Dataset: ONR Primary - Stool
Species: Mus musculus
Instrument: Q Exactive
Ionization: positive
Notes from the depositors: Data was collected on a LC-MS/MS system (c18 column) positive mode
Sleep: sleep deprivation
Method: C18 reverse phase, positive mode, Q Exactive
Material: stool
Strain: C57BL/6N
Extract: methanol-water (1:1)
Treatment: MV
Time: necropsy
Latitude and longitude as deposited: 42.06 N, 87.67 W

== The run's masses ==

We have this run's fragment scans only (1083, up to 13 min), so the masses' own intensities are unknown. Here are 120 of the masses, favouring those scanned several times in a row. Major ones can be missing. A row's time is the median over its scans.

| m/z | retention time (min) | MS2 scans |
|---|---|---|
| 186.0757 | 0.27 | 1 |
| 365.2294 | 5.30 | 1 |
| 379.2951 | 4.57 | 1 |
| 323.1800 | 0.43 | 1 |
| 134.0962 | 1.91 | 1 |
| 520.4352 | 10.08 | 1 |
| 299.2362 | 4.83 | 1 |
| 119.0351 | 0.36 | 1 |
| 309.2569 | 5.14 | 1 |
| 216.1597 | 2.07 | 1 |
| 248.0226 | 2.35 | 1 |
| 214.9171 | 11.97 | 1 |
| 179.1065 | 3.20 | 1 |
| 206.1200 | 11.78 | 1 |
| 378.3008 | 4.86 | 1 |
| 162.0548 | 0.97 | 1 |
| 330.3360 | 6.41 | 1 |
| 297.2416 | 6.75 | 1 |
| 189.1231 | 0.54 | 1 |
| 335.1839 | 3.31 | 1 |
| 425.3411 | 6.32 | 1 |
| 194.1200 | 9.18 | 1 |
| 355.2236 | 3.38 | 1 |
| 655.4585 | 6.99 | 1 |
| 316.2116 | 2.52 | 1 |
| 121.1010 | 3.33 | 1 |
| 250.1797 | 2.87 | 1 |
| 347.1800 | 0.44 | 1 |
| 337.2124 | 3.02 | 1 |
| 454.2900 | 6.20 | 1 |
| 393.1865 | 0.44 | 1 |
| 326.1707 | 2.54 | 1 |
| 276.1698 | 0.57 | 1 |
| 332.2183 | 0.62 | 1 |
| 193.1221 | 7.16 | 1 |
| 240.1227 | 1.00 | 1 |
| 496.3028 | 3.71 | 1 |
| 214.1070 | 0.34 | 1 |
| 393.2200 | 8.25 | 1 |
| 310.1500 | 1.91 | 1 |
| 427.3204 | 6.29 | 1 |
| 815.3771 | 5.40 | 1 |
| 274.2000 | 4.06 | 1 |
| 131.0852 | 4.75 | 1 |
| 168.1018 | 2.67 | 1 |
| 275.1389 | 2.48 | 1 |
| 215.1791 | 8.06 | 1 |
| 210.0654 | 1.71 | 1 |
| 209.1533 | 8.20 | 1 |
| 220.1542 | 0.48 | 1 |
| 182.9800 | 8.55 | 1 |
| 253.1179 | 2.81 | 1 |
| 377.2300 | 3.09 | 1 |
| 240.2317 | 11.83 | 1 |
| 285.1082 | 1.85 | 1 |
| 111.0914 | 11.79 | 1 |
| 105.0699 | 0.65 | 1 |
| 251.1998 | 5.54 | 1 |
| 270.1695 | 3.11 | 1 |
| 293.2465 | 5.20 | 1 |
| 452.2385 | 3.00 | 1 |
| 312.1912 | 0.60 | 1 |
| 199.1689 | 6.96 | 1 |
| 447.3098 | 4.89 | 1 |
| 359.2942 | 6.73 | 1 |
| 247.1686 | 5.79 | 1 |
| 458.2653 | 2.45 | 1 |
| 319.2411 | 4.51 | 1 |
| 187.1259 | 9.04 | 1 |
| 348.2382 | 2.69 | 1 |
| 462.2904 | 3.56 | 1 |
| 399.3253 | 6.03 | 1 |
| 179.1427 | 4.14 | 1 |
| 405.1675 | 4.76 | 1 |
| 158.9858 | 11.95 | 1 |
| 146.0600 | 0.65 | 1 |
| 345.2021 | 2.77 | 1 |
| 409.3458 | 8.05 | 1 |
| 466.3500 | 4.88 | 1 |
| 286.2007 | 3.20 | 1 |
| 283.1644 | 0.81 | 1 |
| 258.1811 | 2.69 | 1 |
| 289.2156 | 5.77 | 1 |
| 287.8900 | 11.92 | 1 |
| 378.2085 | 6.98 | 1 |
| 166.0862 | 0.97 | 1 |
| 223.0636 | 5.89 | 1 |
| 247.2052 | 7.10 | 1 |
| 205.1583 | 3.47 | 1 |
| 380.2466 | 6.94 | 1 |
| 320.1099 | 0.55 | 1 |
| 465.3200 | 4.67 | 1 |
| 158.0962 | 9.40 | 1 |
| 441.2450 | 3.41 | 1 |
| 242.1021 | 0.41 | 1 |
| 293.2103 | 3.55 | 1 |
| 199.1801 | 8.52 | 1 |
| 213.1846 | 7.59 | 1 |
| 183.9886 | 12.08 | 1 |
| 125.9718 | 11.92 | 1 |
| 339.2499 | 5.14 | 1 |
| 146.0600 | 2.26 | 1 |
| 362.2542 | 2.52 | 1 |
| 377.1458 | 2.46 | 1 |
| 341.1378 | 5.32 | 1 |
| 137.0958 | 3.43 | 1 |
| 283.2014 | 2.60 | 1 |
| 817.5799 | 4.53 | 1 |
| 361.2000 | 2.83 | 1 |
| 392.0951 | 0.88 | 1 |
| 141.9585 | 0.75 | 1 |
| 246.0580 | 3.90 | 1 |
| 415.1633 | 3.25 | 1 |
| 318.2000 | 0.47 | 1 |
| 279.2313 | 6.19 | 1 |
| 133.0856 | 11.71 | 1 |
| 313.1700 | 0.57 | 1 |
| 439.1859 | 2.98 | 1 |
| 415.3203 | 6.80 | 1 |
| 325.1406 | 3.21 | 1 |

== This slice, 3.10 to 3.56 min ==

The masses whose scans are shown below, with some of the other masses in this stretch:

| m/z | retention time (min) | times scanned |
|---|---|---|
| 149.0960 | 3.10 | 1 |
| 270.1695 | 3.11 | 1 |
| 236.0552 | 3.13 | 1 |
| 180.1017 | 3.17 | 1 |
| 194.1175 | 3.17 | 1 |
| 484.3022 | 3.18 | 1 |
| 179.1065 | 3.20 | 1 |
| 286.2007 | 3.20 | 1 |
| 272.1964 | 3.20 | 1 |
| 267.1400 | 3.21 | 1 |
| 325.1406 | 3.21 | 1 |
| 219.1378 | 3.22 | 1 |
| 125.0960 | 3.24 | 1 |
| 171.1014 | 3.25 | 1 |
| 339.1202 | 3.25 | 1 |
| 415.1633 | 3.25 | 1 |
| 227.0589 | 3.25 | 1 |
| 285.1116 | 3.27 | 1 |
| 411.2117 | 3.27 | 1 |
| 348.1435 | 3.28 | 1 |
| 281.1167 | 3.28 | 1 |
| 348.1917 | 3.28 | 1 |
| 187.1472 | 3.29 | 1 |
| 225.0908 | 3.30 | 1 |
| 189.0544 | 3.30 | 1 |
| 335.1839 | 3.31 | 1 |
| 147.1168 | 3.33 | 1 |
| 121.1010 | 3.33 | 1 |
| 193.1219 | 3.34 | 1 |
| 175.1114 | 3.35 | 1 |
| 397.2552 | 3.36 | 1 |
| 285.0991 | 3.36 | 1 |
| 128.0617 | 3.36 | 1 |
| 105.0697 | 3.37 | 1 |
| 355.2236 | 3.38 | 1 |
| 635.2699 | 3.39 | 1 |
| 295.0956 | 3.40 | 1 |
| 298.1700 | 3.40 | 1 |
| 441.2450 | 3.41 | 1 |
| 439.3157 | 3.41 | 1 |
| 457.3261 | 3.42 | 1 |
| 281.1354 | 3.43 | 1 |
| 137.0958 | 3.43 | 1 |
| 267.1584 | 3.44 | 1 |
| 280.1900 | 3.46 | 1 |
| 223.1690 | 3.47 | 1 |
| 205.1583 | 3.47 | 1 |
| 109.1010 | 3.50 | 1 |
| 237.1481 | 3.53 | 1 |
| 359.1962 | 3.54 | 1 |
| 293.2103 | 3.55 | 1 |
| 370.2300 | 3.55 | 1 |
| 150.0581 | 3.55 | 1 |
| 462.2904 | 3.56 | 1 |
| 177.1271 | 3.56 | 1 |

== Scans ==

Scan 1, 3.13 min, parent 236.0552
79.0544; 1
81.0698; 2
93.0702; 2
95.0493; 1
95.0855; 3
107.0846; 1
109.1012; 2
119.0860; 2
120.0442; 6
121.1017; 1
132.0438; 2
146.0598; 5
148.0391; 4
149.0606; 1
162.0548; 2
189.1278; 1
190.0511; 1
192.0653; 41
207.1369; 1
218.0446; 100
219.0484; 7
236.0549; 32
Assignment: Ion C11H10NO5+, likely [M+H]+ of C11H9NO5; structure open.
Fragment ions:
  120.0442 = C7H6NO+
  146.0598 = C9H8NO+ (loss of C2H2O4)
  148.0391 = C8H6NO2+ (loss of C3H4O3)
  192.0653 = C10H10NO3+ (loss of CO2)
  218.0446 = C11H8NO4+ (loss of H2O)
  236.0549 = precursor

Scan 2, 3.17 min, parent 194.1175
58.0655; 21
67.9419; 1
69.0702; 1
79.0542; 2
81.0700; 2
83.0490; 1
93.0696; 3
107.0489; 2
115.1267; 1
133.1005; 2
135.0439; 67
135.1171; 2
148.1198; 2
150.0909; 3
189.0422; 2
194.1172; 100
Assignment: [M]+ of C11H16NO2; a weak lead is (4-carboxyphenyl)methyl-trimethylazanium, C[N+](C)(C)Cc1ccc(C(=O)O)cc1 or something close to it.
Fragment ions:
  58.0655 = C3H8N+
  93.0696 = C7H9+
  135.0439 = C8H7O2+ (loss of C3H9N)
  150.0909 = C9H12NO+ (loss of C2H4O)
  194.1172 = precursor
Ranked candidates for C11H16NO2 [M]+:
  (4-carboxyphenyl)methyl-trimethylazanium, C[N+](C)(C)Cc1ccc(C(=O)O)cc1, p=0.49
  (3-carboxyphenyl)methyl-trimethylazanium, C[N+](C)(C)Cc1cccc(C(=O)O)c1, p=0.06
  not listed, p=0.45

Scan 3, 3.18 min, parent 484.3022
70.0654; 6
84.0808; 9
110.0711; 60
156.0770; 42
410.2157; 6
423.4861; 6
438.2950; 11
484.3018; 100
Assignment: Ion C24H42N3O7+, likely [M+H]+ of C24H41N3O7; structure open.
Fragment ions:
  70.0654 = C4H8N+
  84.0808 = C5H10N+
  110.0711 = C5H8N3+
  156.0770 = C6H10N3O2+
  410.2157 = C21H32NO7+ (loss of C3H10N2)
  438.2950 = C23H40N3O5+ (loss of CH2O2)
  484.3018 = precursor
Ranked candidates for C24H41N3O7 [M+H]+:
  CC(CCCCCCCCCC(=O)NC(Cc1cnc[nH]1)C(=O)O)OC1OC(C)C(O)CC1O (in silico), p=0.11
  not listed, p=0.89

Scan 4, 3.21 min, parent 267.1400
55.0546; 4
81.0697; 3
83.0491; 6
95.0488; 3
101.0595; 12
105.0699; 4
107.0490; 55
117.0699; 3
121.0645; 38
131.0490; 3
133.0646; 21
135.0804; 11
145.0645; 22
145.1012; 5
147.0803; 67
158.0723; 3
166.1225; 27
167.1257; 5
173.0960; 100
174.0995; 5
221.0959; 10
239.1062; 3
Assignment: By mass alone: 135.0804 C9H11O+, 121.0645 C8H9O+, 107.0490 C7H7O+, 101.0595 C5H9O2+, 83.0491 C5H7O+. Ranked ion formulas (unconfirmed): C15H23O2S+ 0.20. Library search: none.

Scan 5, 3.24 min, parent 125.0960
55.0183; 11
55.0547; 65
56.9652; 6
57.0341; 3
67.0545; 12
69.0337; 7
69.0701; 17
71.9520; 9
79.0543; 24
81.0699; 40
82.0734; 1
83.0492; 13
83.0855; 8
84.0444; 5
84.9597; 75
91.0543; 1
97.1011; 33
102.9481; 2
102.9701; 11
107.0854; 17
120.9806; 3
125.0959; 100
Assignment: Composition C8H13O+; not identified further. Possibly formed in the source.
Fragment ions:
  55.0183 = C3H3O+ (loss of C5H10)
  55.0547 = C4H7+ (loss of C4H6O)
  67.0545 = C5H7+ (loss of C3H6O)
  69.0337 = C4H5O+ (loss of C4H8)
  69.0701 = C5H9+ (loss of C3H4O)
  79.0543 = C6H7+ (loss of C2H6O)
  81.0699 = C6H9+ (loss of C2H4O)
  83.0492 = C5H7O+ (loss of C3H6)
  83.0855 = C6H11+ (loss of C2H2O)
  97.1011 = C7H13+ (loss of CO)
  107.0854 = C8H11+ (loss of H2O)
  125.0959 = precursor

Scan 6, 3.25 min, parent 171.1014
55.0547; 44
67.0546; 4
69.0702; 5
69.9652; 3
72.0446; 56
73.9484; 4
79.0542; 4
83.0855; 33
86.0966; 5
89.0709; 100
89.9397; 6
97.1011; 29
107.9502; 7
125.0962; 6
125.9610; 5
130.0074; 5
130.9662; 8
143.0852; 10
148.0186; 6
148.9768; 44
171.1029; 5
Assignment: Composition C9H15O3+; not identified further. A better scan would help confirm this.

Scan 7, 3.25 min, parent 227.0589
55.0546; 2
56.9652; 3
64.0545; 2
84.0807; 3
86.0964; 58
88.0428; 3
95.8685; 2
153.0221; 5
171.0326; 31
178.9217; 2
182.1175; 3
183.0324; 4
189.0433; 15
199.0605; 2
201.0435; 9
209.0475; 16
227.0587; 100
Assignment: Likely metal adduct ion. A better scan would help confirm this.

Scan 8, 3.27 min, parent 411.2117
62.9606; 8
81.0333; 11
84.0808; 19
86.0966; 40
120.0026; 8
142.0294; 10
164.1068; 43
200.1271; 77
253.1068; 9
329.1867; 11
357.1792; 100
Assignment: Ion C20H31N2O7+, likely [M+H]+ of C20H30N2O7; structure open.
Fragment ions:
  81.0333 = C5H5O+
  84.0808 = C5H10N+
  86.0966 = C5H12N+
  164.1068 = C10H14NO+
  200.1271 = C10H18NO3+
  253.1068 = C13H17O5+
  329.1867 = C19H25N2O3+
  357.1792 = C20H25N2O4+ (loss of 3 H2O)

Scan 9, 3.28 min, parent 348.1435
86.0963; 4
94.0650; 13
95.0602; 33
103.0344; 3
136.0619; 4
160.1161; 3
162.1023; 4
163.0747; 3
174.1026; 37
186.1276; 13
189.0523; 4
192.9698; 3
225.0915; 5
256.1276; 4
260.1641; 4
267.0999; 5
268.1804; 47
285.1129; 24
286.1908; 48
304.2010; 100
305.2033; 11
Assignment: Composition C18H22NO6+; not identified further. A better scan would help confirm this. Much of the strong signal is not assigned to this ion.

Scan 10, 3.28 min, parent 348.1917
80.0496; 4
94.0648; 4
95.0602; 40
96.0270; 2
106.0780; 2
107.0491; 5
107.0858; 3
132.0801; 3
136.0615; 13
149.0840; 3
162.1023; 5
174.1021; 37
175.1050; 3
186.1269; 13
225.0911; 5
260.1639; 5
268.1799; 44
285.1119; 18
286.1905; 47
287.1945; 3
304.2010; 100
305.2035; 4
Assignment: Neutral losses: CO2 to 304.2010. By mass alone: 174.1021 C10H12N3+, 136.0615 C5H6N5+, 95.0602 C5H7N2+. Ranked ion formulas (unconfirmed): C18H26N3O4+ 0.25. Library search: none.

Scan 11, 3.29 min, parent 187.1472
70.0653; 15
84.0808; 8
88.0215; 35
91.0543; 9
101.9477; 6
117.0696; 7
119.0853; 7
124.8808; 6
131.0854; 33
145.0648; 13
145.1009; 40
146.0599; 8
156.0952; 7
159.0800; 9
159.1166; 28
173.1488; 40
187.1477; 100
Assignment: Neutral losses: C2H4 to 159.1166, C3H6 to 145.1009, C4H8 to 131.0854, C5H8 to 119.0853. By mass alone: 159.1166 C12H15+, 145.1009 C11H13+, 131.0854 C10H11+, 119.0853 C9H11+, 117.0696 C9H9+, 91.0543 C7H7+. Possible markers: 91.0543 (benzyl or tropylium). No formula scored well. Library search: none.

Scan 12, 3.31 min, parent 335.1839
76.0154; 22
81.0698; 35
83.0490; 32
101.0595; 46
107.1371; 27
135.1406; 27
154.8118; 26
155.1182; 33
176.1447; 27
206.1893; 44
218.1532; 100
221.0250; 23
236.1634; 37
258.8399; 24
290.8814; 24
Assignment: By mass alone: 155.1182 C8H15N2O+, 101.0595 C5H9O2+, 83.0490 C5H7O+, 81.0698 C6H9+. No formula scored well. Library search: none.

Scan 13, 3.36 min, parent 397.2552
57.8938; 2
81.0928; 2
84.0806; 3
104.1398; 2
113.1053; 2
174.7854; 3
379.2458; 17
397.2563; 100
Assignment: Neutral losses: H2O to 379.2458. By mass alone: 84.0806 C5H10N+. Possible markers: 84.0806 (lysine or pipecolate immonium). No formula scored well. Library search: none.

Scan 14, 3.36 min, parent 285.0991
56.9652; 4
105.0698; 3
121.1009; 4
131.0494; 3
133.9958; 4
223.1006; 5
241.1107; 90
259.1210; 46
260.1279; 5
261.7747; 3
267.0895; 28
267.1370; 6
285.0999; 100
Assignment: Neutral losses: H2O to 267.0895, CO2 to 241.1107. No formula scored well. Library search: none.

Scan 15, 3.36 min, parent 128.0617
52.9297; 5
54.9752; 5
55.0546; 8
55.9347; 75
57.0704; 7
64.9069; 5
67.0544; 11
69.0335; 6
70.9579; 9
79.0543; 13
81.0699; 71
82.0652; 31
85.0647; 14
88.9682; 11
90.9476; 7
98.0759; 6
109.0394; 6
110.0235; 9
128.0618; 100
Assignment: By mass alone: 67.0544 C5H7+. No formula scored well. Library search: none.

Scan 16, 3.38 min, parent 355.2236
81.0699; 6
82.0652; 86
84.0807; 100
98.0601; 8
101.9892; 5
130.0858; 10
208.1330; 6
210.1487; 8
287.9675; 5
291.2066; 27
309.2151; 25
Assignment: By mass alone: 98.0601 C5H8NO+, 84.0807 C5H10N+, 82.0652 C5H8N+, 81.0699 C6H9+. Possible markers: 84.0807 (lysine or pipecolate immonium). Ranked ion formulas (unconfirmed): C18H31N2O5+ 0.39. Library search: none.

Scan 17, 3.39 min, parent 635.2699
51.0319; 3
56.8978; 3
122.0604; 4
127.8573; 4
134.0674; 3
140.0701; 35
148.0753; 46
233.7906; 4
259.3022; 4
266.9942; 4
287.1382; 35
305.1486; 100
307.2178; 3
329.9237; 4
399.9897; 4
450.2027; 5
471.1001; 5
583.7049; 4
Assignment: Ion C33H39N4O9+, likely [M+H]+ of C33H38N4O9; structure open. A better scan would help confirm this.
Fragment ions:
  122.0604 = C7H8NO+
  140.0701 = C7H10NO2+
  148.0753 = C9H10NO+
  287.1382 = C16H19N2O3+
  305.1486 = C16H21N2O4+
  450.2027 = C25H28N3O5+

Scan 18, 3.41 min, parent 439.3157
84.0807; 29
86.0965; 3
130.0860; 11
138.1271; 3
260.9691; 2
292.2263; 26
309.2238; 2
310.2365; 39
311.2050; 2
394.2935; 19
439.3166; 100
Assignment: Best ion formula, uncertain: C24H43N2O5+. A better scan would help confirm this.
Fragment ions:
  84.0807 = C5H10N+
  86.0965 = C5H12N+
  130.0860 = C6H12NO2+
  138.1271 = C9H16N+
  292.2263 = C18H30NO2+
  310.2365 = C18H32NO3+
  394.2935 = C23H40NO4+ (loss of CH3NO)
  439.3166 = precursor

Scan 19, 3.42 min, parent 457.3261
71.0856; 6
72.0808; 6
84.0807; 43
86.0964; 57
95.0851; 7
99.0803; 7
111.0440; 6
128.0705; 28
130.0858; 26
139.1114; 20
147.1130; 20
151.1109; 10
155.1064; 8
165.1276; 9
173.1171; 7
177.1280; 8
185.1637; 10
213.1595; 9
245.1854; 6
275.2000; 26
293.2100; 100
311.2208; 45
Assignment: Best ion formula, uncertain: C24H45N2O6+. A better scan would help confirm this.
Fragment ions:
  71.0856 = C5H11+
  72.0808 = C4H10N+
  84.0807 = C5H10N+
  86.0964 = C5H12N+
  95.0851 = C7H11+
  99.0803 = C6H11O+
  111.0440 = C6H7O2+
  128.0705 = C6H10NO2+
  130.0858 = C6H12NO2+
  139.1114 = C9H15O+
  147.1130 = C6H15N2O2+
  151.1109 = C10H15O+
  155.1064 = C9H15O2+
  165.1276 = C11H17O+
  173.1171 = C9H17O3+
  177.1280 = C12H17O+
  185.1637 = C10H21N2O+
  213.1595 = C11H21N2O2+
  245.1854 = C12H25N2O3+
  293.2100 = C18H29O3+
  311.2208 = C18H31O4+

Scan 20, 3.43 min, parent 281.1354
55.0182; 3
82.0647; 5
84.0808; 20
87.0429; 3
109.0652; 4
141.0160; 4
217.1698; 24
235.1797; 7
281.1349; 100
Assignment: By mass alone: 109.0652 C7H9O+, 84.0808 C5H10N+, 82.0647 C5H8N+, 55.0182 C3H3O+. Possible markers: 84.0808 (lysine or pipecolate immonium). No formula scored well. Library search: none.

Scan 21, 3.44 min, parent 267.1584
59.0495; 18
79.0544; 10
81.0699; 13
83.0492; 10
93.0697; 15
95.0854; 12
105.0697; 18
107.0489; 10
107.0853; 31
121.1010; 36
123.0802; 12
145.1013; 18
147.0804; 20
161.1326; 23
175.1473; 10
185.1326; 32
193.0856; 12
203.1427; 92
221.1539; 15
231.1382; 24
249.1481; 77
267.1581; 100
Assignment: Level 3: related to the [M+H]+ ion of parthenolide, C=C1C(=O)OC2C1CCC(C)=CCCC1(C)OC21, with +H2O (+18.0106 Da). 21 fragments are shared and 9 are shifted. That gives C15H23O4+. The formula is firmer than the structure.
Fragment ions:
  79.0544 = C6H7+
  81.0699 = C6H9+
  93.0697 = C7H9+
  95.0854 = C7H11+
  105.0697 = C8H9+
  107.0853 = C8H11+
  121.1010 = C9H13+
  123.0802 = C8H11O+
  145.1013 = C11H13+
  147.0804 = C10H11O+
  161.1326 = C12H17+
  175.1473 = C13H19+ (loss of C2H4O4)
  185.1326 = C14H17+
  193.0856 = C11H13O3+ (loss of C4H10O)
  203.1427 = C14H19O+ (loss of CH2O2 + H2O)
  221.1539 = C14H21O2+ (loss of CH2O2)
  231.1382 = C15H19O2+ (loss of 2 H2O)
  249.1481 = C15H21O3+ (loss of H2O)
  267.1581 = precursor

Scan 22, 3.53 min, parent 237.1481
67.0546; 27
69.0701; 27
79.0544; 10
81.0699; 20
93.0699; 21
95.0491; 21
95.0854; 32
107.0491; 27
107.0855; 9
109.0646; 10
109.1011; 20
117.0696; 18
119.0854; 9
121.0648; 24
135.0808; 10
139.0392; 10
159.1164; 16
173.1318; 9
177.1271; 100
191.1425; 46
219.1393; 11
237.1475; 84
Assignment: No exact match. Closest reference: 5-(6-Methyl-6-hydroxyheptyl)furan-2(5H)-one, CC(C)(O)CCCCCC1C=CC(=O)O1 ([M+H-H2O]+ 195.1380), shifted by +42.0106 (+C2H2O). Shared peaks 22, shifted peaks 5. That gives C14H21O3+. The link is tentative.
Fragment ions:
  67.0546 = C5H7+
  69.0701 = C5H9+
  79.0544 = C6H7+
  81.0699 = C6H9+
  93.0699 = C7H9+
  95.0491 = C6H7O+
  95.0854 = C7H11+
  107.0491 = C7H7O+
  107.0855 = C8H11+
  109.0646 = C7H9O+
  109.1011 = C8H13+
  117.0696 = C9H9+
  119.0854 = C9H11+
  121.0648 = C8H9O+
  135.0808 = C9H11O+
  139.0392 = C7H7O3+ (loss of C7H14)
  159.1164 = C12H15+ (loss of C2H6O3)
  177.1271 = C12H17O+ (loss of C2H4O2)
  191.1425 = C13H19O+ (loss of CH2O2)
  237.1475 = precursor

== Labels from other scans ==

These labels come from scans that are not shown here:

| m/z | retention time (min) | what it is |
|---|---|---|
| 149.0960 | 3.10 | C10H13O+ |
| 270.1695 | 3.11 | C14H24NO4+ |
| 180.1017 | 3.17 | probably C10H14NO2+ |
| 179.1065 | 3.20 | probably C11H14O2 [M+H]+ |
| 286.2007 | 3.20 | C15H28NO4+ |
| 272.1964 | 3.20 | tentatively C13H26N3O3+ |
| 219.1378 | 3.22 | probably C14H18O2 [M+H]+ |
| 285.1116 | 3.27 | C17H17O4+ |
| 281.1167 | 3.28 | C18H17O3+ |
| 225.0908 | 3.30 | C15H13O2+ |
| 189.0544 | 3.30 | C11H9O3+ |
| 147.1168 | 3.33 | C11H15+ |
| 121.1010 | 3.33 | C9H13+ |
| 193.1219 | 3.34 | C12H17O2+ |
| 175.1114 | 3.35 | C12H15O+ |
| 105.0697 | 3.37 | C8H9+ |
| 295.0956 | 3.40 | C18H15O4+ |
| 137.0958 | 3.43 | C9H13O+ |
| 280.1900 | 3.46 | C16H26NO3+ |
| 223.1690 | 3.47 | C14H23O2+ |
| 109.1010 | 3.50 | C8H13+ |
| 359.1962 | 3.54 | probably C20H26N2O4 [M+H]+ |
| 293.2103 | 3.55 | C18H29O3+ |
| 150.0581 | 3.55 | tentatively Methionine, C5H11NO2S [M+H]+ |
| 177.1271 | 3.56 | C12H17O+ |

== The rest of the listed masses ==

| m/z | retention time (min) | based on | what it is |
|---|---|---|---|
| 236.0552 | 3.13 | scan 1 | probably C11H9NO5 [M+H]+ |
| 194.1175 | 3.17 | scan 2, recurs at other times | tentatively (4-carboxyphenyl)methyl-trimethylazanium or an isomer, C11H16NO2 [M]+, usually a lab contaminant (perhaps background, or a peak's tail) |
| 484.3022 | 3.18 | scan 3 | probably C24H41N3O7 [M+H]+ |
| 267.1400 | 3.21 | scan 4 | unlabelled |
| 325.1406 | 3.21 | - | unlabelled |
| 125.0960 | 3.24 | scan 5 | C8H13O+ |
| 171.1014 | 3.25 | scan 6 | probably C9H15O3+ |
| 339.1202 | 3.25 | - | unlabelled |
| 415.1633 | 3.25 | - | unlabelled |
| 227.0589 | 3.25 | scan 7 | probably a metal adduct ion |
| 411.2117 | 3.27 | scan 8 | probably C20H30N2O7 [M+H]+ |
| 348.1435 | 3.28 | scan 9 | probably C18H22NO6+ (the spectrum may be mixed) |
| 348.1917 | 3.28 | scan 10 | unlabelled |
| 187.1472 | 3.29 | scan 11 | unlabelled |
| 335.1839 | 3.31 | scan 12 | unlabelled |
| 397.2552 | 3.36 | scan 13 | unlabelled |
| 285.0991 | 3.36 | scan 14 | unlabelled |
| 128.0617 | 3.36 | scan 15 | unlabelled |
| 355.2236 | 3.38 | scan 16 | unlabelled |
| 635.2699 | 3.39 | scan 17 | probably C33H38N4O9 [M+H]+ |
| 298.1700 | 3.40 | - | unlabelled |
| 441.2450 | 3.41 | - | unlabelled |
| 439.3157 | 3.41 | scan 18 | tentatively C24H43N2O5+ |
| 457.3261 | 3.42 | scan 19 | tentatively C24H45N2O6+ |
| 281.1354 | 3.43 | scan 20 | unlabelled |
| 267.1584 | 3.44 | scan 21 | C15H23O4+ |
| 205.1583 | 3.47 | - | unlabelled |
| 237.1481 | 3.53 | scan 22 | C14H21O3+ |
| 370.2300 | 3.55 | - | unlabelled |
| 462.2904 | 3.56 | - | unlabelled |